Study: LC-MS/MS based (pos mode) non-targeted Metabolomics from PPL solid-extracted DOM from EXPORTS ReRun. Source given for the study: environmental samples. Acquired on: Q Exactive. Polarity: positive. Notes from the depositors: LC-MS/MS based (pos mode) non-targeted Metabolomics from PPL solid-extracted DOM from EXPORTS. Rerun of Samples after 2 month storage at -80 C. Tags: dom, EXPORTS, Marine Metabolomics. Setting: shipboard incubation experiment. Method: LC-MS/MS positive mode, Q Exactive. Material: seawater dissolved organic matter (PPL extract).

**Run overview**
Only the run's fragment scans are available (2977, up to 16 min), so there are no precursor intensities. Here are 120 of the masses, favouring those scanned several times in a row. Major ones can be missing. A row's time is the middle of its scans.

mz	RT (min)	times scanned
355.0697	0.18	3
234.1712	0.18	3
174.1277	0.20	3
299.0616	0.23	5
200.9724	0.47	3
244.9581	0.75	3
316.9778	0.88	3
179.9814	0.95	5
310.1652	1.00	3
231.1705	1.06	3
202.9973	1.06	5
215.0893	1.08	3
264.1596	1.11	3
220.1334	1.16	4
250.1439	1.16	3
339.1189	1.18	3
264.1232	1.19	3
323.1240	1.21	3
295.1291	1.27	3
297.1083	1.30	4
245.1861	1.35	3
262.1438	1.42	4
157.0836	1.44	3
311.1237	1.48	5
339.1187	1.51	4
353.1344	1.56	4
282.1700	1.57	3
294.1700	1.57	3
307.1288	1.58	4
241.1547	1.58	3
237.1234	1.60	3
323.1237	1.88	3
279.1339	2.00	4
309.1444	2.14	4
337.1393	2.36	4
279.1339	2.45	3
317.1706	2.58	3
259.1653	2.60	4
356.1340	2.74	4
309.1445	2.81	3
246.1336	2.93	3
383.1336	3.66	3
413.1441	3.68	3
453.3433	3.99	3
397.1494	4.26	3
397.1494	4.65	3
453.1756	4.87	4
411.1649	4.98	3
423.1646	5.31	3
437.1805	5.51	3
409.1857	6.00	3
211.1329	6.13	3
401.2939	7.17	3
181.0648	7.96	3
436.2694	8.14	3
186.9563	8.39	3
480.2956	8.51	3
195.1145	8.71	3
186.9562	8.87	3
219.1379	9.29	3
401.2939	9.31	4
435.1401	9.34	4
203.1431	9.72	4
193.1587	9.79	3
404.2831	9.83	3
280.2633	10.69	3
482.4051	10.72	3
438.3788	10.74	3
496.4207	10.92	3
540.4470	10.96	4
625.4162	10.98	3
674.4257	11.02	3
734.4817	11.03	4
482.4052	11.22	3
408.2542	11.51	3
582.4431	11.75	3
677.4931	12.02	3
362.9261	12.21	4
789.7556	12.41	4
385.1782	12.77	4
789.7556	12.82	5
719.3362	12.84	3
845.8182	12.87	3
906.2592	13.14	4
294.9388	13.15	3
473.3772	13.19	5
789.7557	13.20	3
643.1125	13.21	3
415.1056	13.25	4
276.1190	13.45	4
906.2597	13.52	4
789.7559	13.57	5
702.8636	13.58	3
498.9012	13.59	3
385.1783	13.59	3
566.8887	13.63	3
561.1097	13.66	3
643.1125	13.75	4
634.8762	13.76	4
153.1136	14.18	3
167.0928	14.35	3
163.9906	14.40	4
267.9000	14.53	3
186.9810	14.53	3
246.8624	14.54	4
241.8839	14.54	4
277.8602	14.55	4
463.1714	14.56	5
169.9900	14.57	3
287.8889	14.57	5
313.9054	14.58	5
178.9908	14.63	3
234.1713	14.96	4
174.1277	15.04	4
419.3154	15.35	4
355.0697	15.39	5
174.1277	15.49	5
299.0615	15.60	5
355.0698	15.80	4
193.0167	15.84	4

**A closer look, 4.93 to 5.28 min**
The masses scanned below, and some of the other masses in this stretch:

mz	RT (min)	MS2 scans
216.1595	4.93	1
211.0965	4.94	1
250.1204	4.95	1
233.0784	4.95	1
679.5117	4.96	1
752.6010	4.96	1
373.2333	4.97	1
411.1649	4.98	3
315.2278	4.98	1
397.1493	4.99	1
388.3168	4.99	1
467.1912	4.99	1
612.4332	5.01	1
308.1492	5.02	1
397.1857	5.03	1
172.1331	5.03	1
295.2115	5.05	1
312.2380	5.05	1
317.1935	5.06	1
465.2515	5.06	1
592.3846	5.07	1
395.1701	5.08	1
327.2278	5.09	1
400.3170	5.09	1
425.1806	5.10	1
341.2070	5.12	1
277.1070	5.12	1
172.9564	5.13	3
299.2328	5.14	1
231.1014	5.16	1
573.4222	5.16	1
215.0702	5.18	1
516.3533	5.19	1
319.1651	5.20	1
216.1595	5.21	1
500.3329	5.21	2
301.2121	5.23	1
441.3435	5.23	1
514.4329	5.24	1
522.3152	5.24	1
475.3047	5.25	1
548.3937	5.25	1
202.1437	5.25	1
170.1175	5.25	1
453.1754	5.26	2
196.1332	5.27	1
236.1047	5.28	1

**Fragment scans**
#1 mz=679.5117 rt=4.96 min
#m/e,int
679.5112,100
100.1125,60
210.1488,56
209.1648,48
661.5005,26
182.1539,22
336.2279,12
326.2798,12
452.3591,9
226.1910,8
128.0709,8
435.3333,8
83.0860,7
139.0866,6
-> [M+H]+ of C36H66N6O6; a weak lead is O=C1CCCCC(=O)NCCCCCCNC(=O)CCCCC(=O)NCCCCCCNC(=O)CCCCC(=O)NCCCCCCN1 or something close to it. (p = 0.51). Likely class: Lactams.
Annotated peaks:
  m/z 679.5112 precursor
  m/z 661.5005 C36H65N6O5+ loss of H2O
  m/z 452.3591 C24H46N5O3+
  m/z 435.3333 C24H43N4O3+
  m/z 226.1910 C12H24N3O+
  m/z 210.1488 C12H20NO2+
  m/z 209.1648 C12H21N2O+
  m/z 182.1539 C11H20NO+
  m/z 139.0866 C7H11N2O+
  m/z 128.0709 C6H10NO2+
  m/z 100.1125 C6H14N+
  m/z 83.0860 C6H11+
Ranked candidates for C36H66N6O6 [M+H]+:
  O=C1CCCCC(=O)NCCCCCCNC(=O)CCCCC(=O)NCCCCCCNC(=O)CCCCC(=O)NCCCCCCN1 35%
  not listed 65%

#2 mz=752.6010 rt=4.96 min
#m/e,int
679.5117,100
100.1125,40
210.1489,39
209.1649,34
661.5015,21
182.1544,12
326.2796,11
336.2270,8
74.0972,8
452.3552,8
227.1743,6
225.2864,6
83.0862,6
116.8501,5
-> Fragments with one fitting formula: 100.1125 C6H14N+, 83.0862 C6H11+.

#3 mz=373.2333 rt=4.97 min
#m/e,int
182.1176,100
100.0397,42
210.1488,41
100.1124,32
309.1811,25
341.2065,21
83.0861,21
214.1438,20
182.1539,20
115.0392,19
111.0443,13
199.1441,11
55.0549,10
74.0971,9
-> [M+H]+ of C18H32N2O6; a weak lead is COC(=O)CCCC(=O)NCCCCCCNC(=O)CCCC(=O)OC or something close to it. (p = 0.51). Likely class: Fatty Acyls.
Annotated peaks:
  m/z 309.1811 C16H25N2O4+
  m/z 214.1438 C11H20NO3+ loss of C7H13NO3
  m/z 210.1488 C12H20NO2+ loss of C6H13NO4
  m/z 199.1441 C10H19N2O2+ loss of C8H14O4
  m/z 182.1539 C11H20NO+ loss of C7H13NO5
  m/z 182.1176 C10H16NO2+ loss of C8H17NO4
  m/z 115.0392 C5H7O3+
  m/z 111.0443 C6H7O2+
  m/z 100.1124 C6H14N+
  m/z 100.0397 C4H6NO2+
  m/z 83.0861 C6H11+
  m/z 74.0971 C4H12N+
  m/z 55.0549 C4H7+

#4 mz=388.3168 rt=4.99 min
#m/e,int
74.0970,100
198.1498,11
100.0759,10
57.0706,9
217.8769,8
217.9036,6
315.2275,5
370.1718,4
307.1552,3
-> Ion formula probably C20H42N3O4+. (p = 0.54).
Annotated peaks:
  m/z 315.2275 C16H31N2O4+ loss of C4H11N
  m/z 198.1498 C11H20NO2+ loss of C9H22N2O2
  m/z 100.0759 C5H10NO+
  m/z 74.0970 C4H12N+
  m/z 57.0706 C4H9+

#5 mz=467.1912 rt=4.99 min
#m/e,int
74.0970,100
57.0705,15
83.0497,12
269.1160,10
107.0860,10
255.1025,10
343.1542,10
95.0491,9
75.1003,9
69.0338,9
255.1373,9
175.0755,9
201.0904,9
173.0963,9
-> Ion formula probably C23H31O10+. Another ion of the same compound would help confirm this. Much of the strong signal is not assigned to this ion.

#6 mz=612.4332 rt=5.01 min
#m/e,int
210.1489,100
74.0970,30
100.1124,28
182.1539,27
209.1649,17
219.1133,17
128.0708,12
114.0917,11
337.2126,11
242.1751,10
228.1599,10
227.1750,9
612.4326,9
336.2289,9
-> Likely formula C31H57N5O7 ([M+H]+, ion C31H58N5O7+). (p = 0.95). Likely class: Fatty Acyls.
Annotated peaks:
  m/z 612.4326 precursor
  m/z 337.2126 C18H29N2O4+
  m/z 336.2289 C18H30N3O3+
  m/z 242.1751 C13H24NO3+
  m/z 228.1599 C12H22NO3+
  m/z 227.1750 C12H23N2O2+
  m/z 219.1133 C12H15N2O2+
  m/z 210.1489 C12H20NO2+
  m/z 209.1649 C12H21N2O+
  m/z 182.1539 C11H20NO+
  m/z 128.0708 C6H10NO2+
  m/z 114.0917 C6H12NO+
  m/z 100.1124 C6H14N+
  m/z 74.0970 C4H12N+

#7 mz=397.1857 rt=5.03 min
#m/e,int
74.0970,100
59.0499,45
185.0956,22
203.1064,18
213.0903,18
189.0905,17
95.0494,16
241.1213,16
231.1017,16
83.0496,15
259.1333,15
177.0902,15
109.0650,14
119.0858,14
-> Likely formula C20H28O8 ([M+H]+, ion C20H29O8+). (p = 0.93).
Annotated peaks:
  m/z 259.1333 C16H19O3+ loss of C4H10O5
  m/z 231.1017 C14H15O3+ loss of C6H14O5
  m/z 203.1064 C13H15O2+ loss of C7H14O6
  m/z 189.0905 C12H13O2+
  m/z 185.0956 C13H13O+
  m/z 119.0858 C9H11+
  m/z 109.0650 C7H9O+
  m/z 95.0494 C6H7O+
  m/z 83.0496 C5H7O+
  m/z 59.0499 C3H7O+

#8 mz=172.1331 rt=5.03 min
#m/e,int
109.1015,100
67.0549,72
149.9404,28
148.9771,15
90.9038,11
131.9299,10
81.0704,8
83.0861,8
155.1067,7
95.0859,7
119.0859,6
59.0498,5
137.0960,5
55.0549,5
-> Likely formula C9H14O2 ([M+NH4]+, ion C9H18NO2+). (p = 0.86).
Annotated peaks:
  m/z 155.1067 C9H15O2+ loss of NH3
  m/z 137.0960 C9H13O+ loss of H2O + NH3
  m/z 119.0859 C9H11+ loss of 2 H2O + NH3
  m/z 109.1015 C8H13+ loss of CH5NO2
  m/z 95.0859 C7H11+ loss of C2H7NO2
  m/z 83.0861 C6H11+ loss of C3H7NO2
  m/z 81.0704 C6H9+ loss of C3H9NO2
  m/z 67.0549 C5H7+ loss of C4H11NO2
  m/z 59.0498 C3H7O+ loss of C6H11NO
  m/z 55.0549 C4H7+ loss of C5H11NO2

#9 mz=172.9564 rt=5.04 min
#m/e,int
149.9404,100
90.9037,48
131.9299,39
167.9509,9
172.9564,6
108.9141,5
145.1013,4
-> Reads as inorganic or metal-containing ion. (p = 0.80)

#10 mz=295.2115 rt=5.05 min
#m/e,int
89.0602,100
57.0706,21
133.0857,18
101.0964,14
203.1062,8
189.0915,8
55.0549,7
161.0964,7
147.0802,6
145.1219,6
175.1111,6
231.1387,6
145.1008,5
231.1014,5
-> [M+H]+ of C14H30O6; a weak lead is 2-[2-[2-[2-(2-butoxyethoxy)ethoxy]ethoxy]ethoxy]ethanol, CCCCOCCOCCOCCOCCOCCO or something close to it. (p = 0.50).
Annotated peaks:
  m/z 161.0964 C11H13O+
  m/z 147.0802 C10H11O+
  m/z 145.1219 C8H17O2+ loss of C6H14O4
  m/z 145.1008 C11H13+
  m/z 133.0857 C6H13O3+ loss of C8H18O3
  m/z 101.0964 C6H13O+ loss of C8H18O5
  m/z 89.0602 C4H9O2+
  m/z 57.0706 C4H9+
  m/z 55.0549 C4H7+
Ranked candidates for C14H30O6 [M+H]+:
  2-[2-[2-[2-(2-butoxyethoxy)ethoxy]ethoxy]ethoxy]ethanol, CCCCOCCOCCOCCOCCOCCO 41%
  not listed 59%

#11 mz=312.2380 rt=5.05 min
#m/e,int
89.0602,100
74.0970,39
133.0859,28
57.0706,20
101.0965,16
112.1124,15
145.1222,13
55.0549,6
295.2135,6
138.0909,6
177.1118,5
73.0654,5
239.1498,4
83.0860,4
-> Elutes with scan 10, and together they fit one molecule, C14H30O6, as [M+H]+ there and [M+NH4]+ here. That would make the ion C14H34NO6+.
Annotated peaks:
  m/z 239.1498 C10H23O6+ loss of C4H11N
  m/z 145.1222 C8H17O2+
  m/z 133.0859 C6H13O3+
  m/z 101.0965 C6H13O+
  m/z 89.0602 C4H9O2+
  m/z 73.0654 C4H9O+
  m/z 57.0706 C4H9+
  m/z 55.0549 C4H7+

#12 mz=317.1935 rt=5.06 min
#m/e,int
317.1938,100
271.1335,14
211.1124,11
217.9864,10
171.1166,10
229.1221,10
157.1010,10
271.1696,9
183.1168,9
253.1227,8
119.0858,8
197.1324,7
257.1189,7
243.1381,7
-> Comes out with scan 10, and the two masses fit one molecule, C14H30O6, as [M+H]+ there and [M+Na]+ here. That would make the ion C14H30NaO6+.

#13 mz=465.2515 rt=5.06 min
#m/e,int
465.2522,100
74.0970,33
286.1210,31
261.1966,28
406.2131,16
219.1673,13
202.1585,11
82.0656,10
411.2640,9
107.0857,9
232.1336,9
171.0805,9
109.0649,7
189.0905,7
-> Fragments with one fitting formula: 109.0649 C7H9O+, 107.0857 C8H11+, 82.0656 C5H8N+, 74.0970 C4H12N+.

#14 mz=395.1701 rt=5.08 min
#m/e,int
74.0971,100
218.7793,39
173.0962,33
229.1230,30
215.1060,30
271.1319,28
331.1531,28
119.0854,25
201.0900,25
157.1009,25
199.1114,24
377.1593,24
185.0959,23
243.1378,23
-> Likely formula C20H26O8 ([M+H]+, ion C20H27O8+). (p = 0.87).
Annotated peaks:
  m/z 377.1593 C20H25O7+ loss of H2O
  m/z 243.1378 C16H19O2+ loss of C4H8O6
  m/z 229.1230 C15H17O2+ loss of C5H10O6
  m/z 199.1114 C14H15O+ loss of C6H12O7
  m/z 185.0959 C13H13O+
  m/z 173.0962 C12H13O+
  m/z 157.1009 C12H13+
  m/z 119.0854 C9H11+

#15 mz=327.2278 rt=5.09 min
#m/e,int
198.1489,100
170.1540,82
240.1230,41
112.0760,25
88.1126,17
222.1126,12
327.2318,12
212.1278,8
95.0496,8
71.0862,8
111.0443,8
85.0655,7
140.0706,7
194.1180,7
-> Composition C17H31N2O4+; not identified further. (p = 0.99).
Annotated peaks:
  m/z 327.2318 precursor
  m/z 240.1230 C12H18NO4+ loss of C5H13N
  m/z 212.1278 C11H18NO3+ loss of C6H13NO
  m/z 198.1489 C11H20NO2+ loss of C6H11NO2
  m/z 194.1180 C11H16NO2+ loss of C6H15NO2
  m/z 170.1540 C10H20NO+ loss of C7H11NO3
  m/z 140.0706 C7H10NO2+ loss of C10H21NO2
  m/z 112.0760 C6H10NO+
  m/z 111.0443 C6H7O2+
  m/z 95.0496 C6H7O+
  m/z 88.1126 C5H14N+
  m/z 85.0655 C5H9O+
  m/z 71.0862 C5H11+

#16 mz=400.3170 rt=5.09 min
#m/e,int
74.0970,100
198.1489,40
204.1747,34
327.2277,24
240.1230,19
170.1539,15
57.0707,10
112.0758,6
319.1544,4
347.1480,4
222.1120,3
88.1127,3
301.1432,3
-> Tentative formulas, best first: C21H42N3O4+, score 0.55. Top candidate: [M+H]+ of C21H41N3O4. Under C21H42N3O4+: fragment formulas: 327.2277 C17H31N2O4+, 204.1747 C14H22N+, 198.1489 C11H20NO2+, 170.1539 C10H20NO+, 112.0758 C6H10NO+, 74.0970 C4H12N+, 57.0707 C4H9+.

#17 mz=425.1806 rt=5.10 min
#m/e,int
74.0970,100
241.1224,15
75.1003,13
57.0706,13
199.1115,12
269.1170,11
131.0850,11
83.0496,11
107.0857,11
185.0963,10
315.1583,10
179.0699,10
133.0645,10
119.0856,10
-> Ion formula probably C21H29O9+. Much of the strong signal is not assigned to this ion.

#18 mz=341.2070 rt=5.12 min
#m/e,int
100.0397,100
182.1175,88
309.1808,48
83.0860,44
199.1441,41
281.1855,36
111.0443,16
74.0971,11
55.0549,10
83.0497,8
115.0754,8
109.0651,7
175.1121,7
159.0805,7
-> Likely formula C17H28N2O5 ([M+H]+, ion C17H29N2O5+). (p = 0.82).
Annotated peaks:
  m/z 309.1808 C16H25N2O4+ loss of CH4O
  m/z 199.1441 C10H19N2O2+ loss of C7H10O3
  m/z 182.1175 C10H16NO2+ loss of C7H13NO3
  m/z 175.1121 C12H15O+ loss of C5H14N2O4
  m/z 159.0805 C11H11O+
  m/z 115.0754 C6H11O2+
  m/z 111.0443 C6H7O2+
  m/z 109.0651 C7H9O+
  m/z 100.0397 C4H6NO2+
  m/z 83.0860 C6H11+
  m/z 83.0497 C5H7O+
  m/z 74.0971 C4H12N+
  m/z 55.0549 C4H7+

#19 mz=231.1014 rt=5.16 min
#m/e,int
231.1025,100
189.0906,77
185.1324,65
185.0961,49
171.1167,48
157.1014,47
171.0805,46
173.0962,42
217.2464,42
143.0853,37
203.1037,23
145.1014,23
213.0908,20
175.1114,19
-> Composition C14H15O3+; not identified further. (p = 1.00).
Annotated peaks:
  m/z 231.1025 precursor
  m/z 213.0908 C14H13O2+ loss of H2O
  m/z 189.0906 C12H13O2+ loss of C2H2O
  m/z 185.0961 C13H13O+ loss of CH2O2
  m/z 175.1114 C12H15O+ loss of C2O2
  m/z 173.0962 C12H13O+ loss of C2H2O2
  m/z 171.0805 C12H11O+ loss of C2H4O2
  m/z 157.1014 C12H13+ loss of C2H2O3
  m/z 145.1014 C11H13+ loss of C3H2O3
  m/z 143.0853 C11H11+ loss of C3H4O3

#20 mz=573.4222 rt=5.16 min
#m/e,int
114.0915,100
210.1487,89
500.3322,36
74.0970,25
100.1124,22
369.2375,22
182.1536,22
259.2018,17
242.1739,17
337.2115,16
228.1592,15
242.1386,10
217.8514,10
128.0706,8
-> Likely formula C29H53N3O7 ([M+NH4]+, ion C29H57N4O7+). (p = 0.75).
Annotated peaks:
  m/z 259.2018 C13H27N2O3+
  m/z 242.1386 C12H20NO4+
  m/z 228.1592 C12H22NO3+
  m/z 210.1487 C12H20NO2+
  m/z 182.1536 C11H20NO+
  m/z 128.0706 C6H10NO2+
  m/z 114.0915 C6H12NO+
  m/z 100.1124 C6H14N+
  m/z 74.0970 C4H12N+

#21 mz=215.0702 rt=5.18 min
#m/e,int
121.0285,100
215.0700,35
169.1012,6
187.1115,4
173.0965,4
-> Likely formula C13H10O3 ([M+H]+, ion C13H11O3+). (p = 0.96).
Annotated peaks:
  m/z 215.0700 precursor
  m/z 121.0285 C7H5O2+ loss of C6H6O
Ranked candidates for C13H10O3 [M+H]+:
  Phenyl salicylate, O=C(Oc1ccccc1)c1ccccc1O 15%
  4,4'-Dihydroxybenzophenone, O=C(c1ccc(O)cc1)c1ccc(O)cc1 5%
  not listed 80%

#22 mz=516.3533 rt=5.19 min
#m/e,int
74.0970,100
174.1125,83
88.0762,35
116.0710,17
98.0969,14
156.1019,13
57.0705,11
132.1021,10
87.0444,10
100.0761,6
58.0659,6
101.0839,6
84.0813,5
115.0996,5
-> Tentative formulas, best first: C27H50NO8+, score 0.74. Under C27H50NO8+: fragment formulas: 174.1125 C8H16NO3+, 156.1019 C8H14NO2+, 87.0444 C4H7O2+, 57.0705 C4H9+.

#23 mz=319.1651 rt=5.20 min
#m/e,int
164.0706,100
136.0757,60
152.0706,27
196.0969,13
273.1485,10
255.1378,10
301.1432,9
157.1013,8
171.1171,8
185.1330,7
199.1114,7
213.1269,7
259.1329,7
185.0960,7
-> Likely formula C17H22N2O4 ([M+H]+, ion C17H23N2O4+). (p = 0.86).
Annotated peaks:
  m/z 259.1329 C16H19O3+ loss of CH4N2O
  m/z 213.1269 C15H17O+ loss of C2H6N2O3
  m/z 199.1114 C14H15O+ loss of C3H8N2O3
  m/z 196.0969 C10H14NO3+ loss of C7H9NO
  m/z 185.1330 C14H17+ loss of C3H6N2O4
  m/z 185.0960 C13H13O+ loss of C4H10N2O3
  m/z 171.1171 C13H15+ loss of C4H8N2O4
  m/z 164.0706 C9H10NO2+ loss of C8H13NO2
  m/z 157.1013 C12H13+ loss of C5H10N2O4
  m/z 152.0706 C8H10NO2+ loss of C9H13NO2
  m/z 136.0757 C8H10NO+ loss of C9H13NO3

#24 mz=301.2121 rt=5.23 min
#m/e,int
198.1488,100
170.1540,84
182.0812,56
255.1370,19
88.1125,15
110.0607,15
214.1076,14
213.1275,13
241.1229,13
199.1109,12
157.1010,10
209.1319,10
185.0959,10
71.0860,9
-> Likely formula C15H28N2O4 ([M+H]+, ion C15H29N2O4+). (p = 0.84).
Annotated peaks:
  m/z 214.1076 C10H16NO4+ loss of C5H13N
  m/z 198.1488 C11H20NO2+ loss of C4H9NO2
  m/z 170.1540 C10H20NO+ loss of C5H9NO3
  m/z 157.1010 C12H13+
  m/z 110.0607 C6H8NO+ loss of C9H21NO3
  m/z 88.1125 C5H14N+
  m/z 71.0860 C5H11+

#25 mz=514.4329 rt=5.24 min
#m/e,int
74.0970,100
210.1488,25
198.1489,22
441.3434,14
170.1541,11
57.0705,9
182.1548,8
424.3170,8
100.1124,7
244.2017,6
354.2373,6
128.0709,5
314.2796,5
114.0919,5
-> Fragments with one fitting formula: 170.1541 C10H20NO+, 128.0709 C6H10NO2+, 100.1124 C6H14N+, 74.0970 C4H12N+.

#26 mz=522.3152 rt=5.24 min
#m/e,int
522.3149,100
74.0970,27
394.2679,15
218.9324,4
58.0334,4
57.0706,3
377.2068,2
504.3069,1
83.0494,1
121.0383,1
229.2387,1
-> Likely formula C25H45N3O7 ([M+Na]+, ion C25H45N3NaO7+). (p = 0.89). Likely class: Fatty Acyls. Another ion of the same compound would help confirm this.
Annotated peaks:
  m/z 522.3149 precursor
  m/z 394.2679 C19H37N3NaO4+ loss of C6H8O3
  m/z 74.0970 C4H12N+
  m/z 57.0706 C4H9+

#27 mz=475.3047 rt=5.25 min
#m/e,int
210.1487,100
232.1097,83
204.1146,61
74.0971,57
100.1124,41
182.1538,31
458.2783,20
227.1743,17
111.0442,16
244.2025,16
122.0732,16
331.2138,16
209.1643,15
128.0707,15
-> Losses from the precursor: NH3 to 458.2783. Fragments with one fitting formula: 128.0707 C6H10NO2+, 111.0442 C6H7O2+, 100.1124 C6H14N+, 74.0971 C4H12N+.

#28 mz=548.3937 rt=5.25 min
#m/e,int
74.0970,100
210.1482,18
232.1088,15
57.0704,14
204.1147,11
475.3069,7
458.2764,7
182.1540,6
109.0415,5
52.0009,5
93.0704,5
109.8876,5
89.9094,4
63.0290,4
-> Fragments with one fitting formula: 74.0970 C4H12N+, 57.0704 C4H9+.

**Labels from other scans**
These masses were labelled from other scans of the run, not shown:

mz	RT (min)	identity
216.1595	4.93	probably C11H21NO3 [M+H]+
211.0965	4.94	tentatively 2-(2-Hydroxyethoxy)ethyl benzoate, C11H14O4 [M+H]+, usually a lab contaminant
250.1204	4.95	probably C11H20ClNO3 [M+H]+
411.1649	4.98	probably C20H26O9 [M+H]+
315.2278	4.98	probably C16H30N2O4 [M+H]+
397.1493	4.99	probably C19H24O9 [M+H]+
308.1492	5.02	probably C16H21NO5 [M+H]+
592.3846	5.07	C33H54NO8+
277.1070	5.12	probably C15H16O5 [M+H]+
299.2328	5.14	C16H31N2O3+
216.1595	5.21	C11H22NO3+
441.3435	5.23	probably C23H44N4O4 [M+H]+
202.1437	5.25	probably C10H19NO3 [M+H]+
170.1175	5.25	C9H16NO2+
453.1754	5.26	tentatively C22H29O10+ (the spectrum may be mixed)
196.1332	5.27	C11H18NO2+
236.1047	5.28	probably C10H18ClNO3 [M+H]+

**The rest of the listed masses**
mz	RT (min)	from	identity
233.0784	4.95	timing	probably [M+Na]+ of the molecule that gives 211.0965 (tentatively 2-(2-Hydroxyethoxy)ethyl benzoate), usually a lab contaminant
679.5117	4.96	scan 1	tentatively O=C1CCCCC(=O)NCCCCCCNC(=O)CCCCC(=O)NCCCCCCNC(=O)CCCCC(=O)NCCCCCCN1 or an isomer, C36H66N6O6 [M+H]+, usually a lab contaminant
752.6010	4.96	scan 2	unknown
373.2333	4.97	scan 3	tentatively COC(=O)CCCC(=O)NCCCCCCNC(=O)CCCC(=O)OC or an isomer, C18H32N2O6 [M+H]+, usually a lab contaminant
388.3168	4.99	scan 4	tentatively C20H42N3O4+
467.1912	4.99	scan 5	tentatively C23H31O10+ (the spectrum may be mixed)
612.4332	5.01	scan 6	probably C31H57N5O7 [M+H]+
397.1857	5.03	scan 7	probably C20H28O8 [M+H]+
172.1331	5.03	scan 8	probably C9H14O2 [M+NH4]+
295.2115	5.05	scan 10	tentatively 2-[2-[2-[2-(2-butoxyethoxy)ethoxy]ethoxy]ethoxy]ethanol or an isomer, C14H30O6 [M+H]+, usually a lab contaminant
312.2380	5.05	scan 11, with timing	probably [M+NH4]+ of the molecule that gives 295.2115 (C14H30O6), usually a lab contaminant
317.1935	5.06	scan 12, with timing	probably [M+Na]+ of the molecule that gives 295.2115 (C14H30O6), usually a lab contaminant
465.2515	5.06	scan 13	unknown
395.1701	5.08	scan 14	probably C20H26O8 [M+H]+
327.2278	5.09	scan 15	C17H31N2O4+
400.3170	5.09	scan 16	unknown
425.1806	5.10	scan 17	tentatively C21H29O9+ (the spectrum may be mixed)
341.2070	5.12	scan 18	probably C17H28N2O5 [M+H]+
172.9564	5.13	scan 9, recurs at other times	probably an inorganic or metal-containing ion (perhaps background, or a peak's tail)
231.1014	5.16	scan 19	C14H15O3+
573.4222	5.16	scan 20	probably C29H53N3O7 [M+NH4]+
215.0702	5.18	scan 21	probably C13H10O3 [M+H]+
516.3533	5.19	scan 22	unknown
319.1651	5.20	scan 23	probably C17H22N2O4 [M+H]+
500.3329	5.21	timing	probably [M+H]+ of the molecule that gives 522.3152 (C25H45N3O7)
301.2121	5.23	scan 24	probably C15H28N2O4 [M+H]+
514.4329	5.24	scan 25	unknown
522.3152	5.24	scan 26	probably C25H45N3O7 [M+Na]+
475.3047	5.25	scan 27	unknown
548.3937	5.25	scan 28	unknown

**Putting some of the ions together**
- At 4.94 min, 2 masses probably come from one molecule, tentatively 2-(2-Hydroxyethoxy)ethyl benzoate (C11H14O4), usually a lab contaminant: 211.0965 [M+H]+ and 233.0784 [M+Na]+.
- At 5.05 min, 3 masses probably come from one molecule, tentatively 2-[2-[2-[2-(2-butoxyethoxy)ethoxy]ethoxy]ethoxy]ethanol or an isomer (C14H30O6), usually a lab contaminant: 295.2115 [M+H]+, 317.1935 [M+Na]+ and 312.2380 [M+NH4]+.
- At 5.24 min, 2 masses probably come from one molecule, C25H45N3O7: 522.3152 [M+Na]+ and 500.3329 [M+H]+.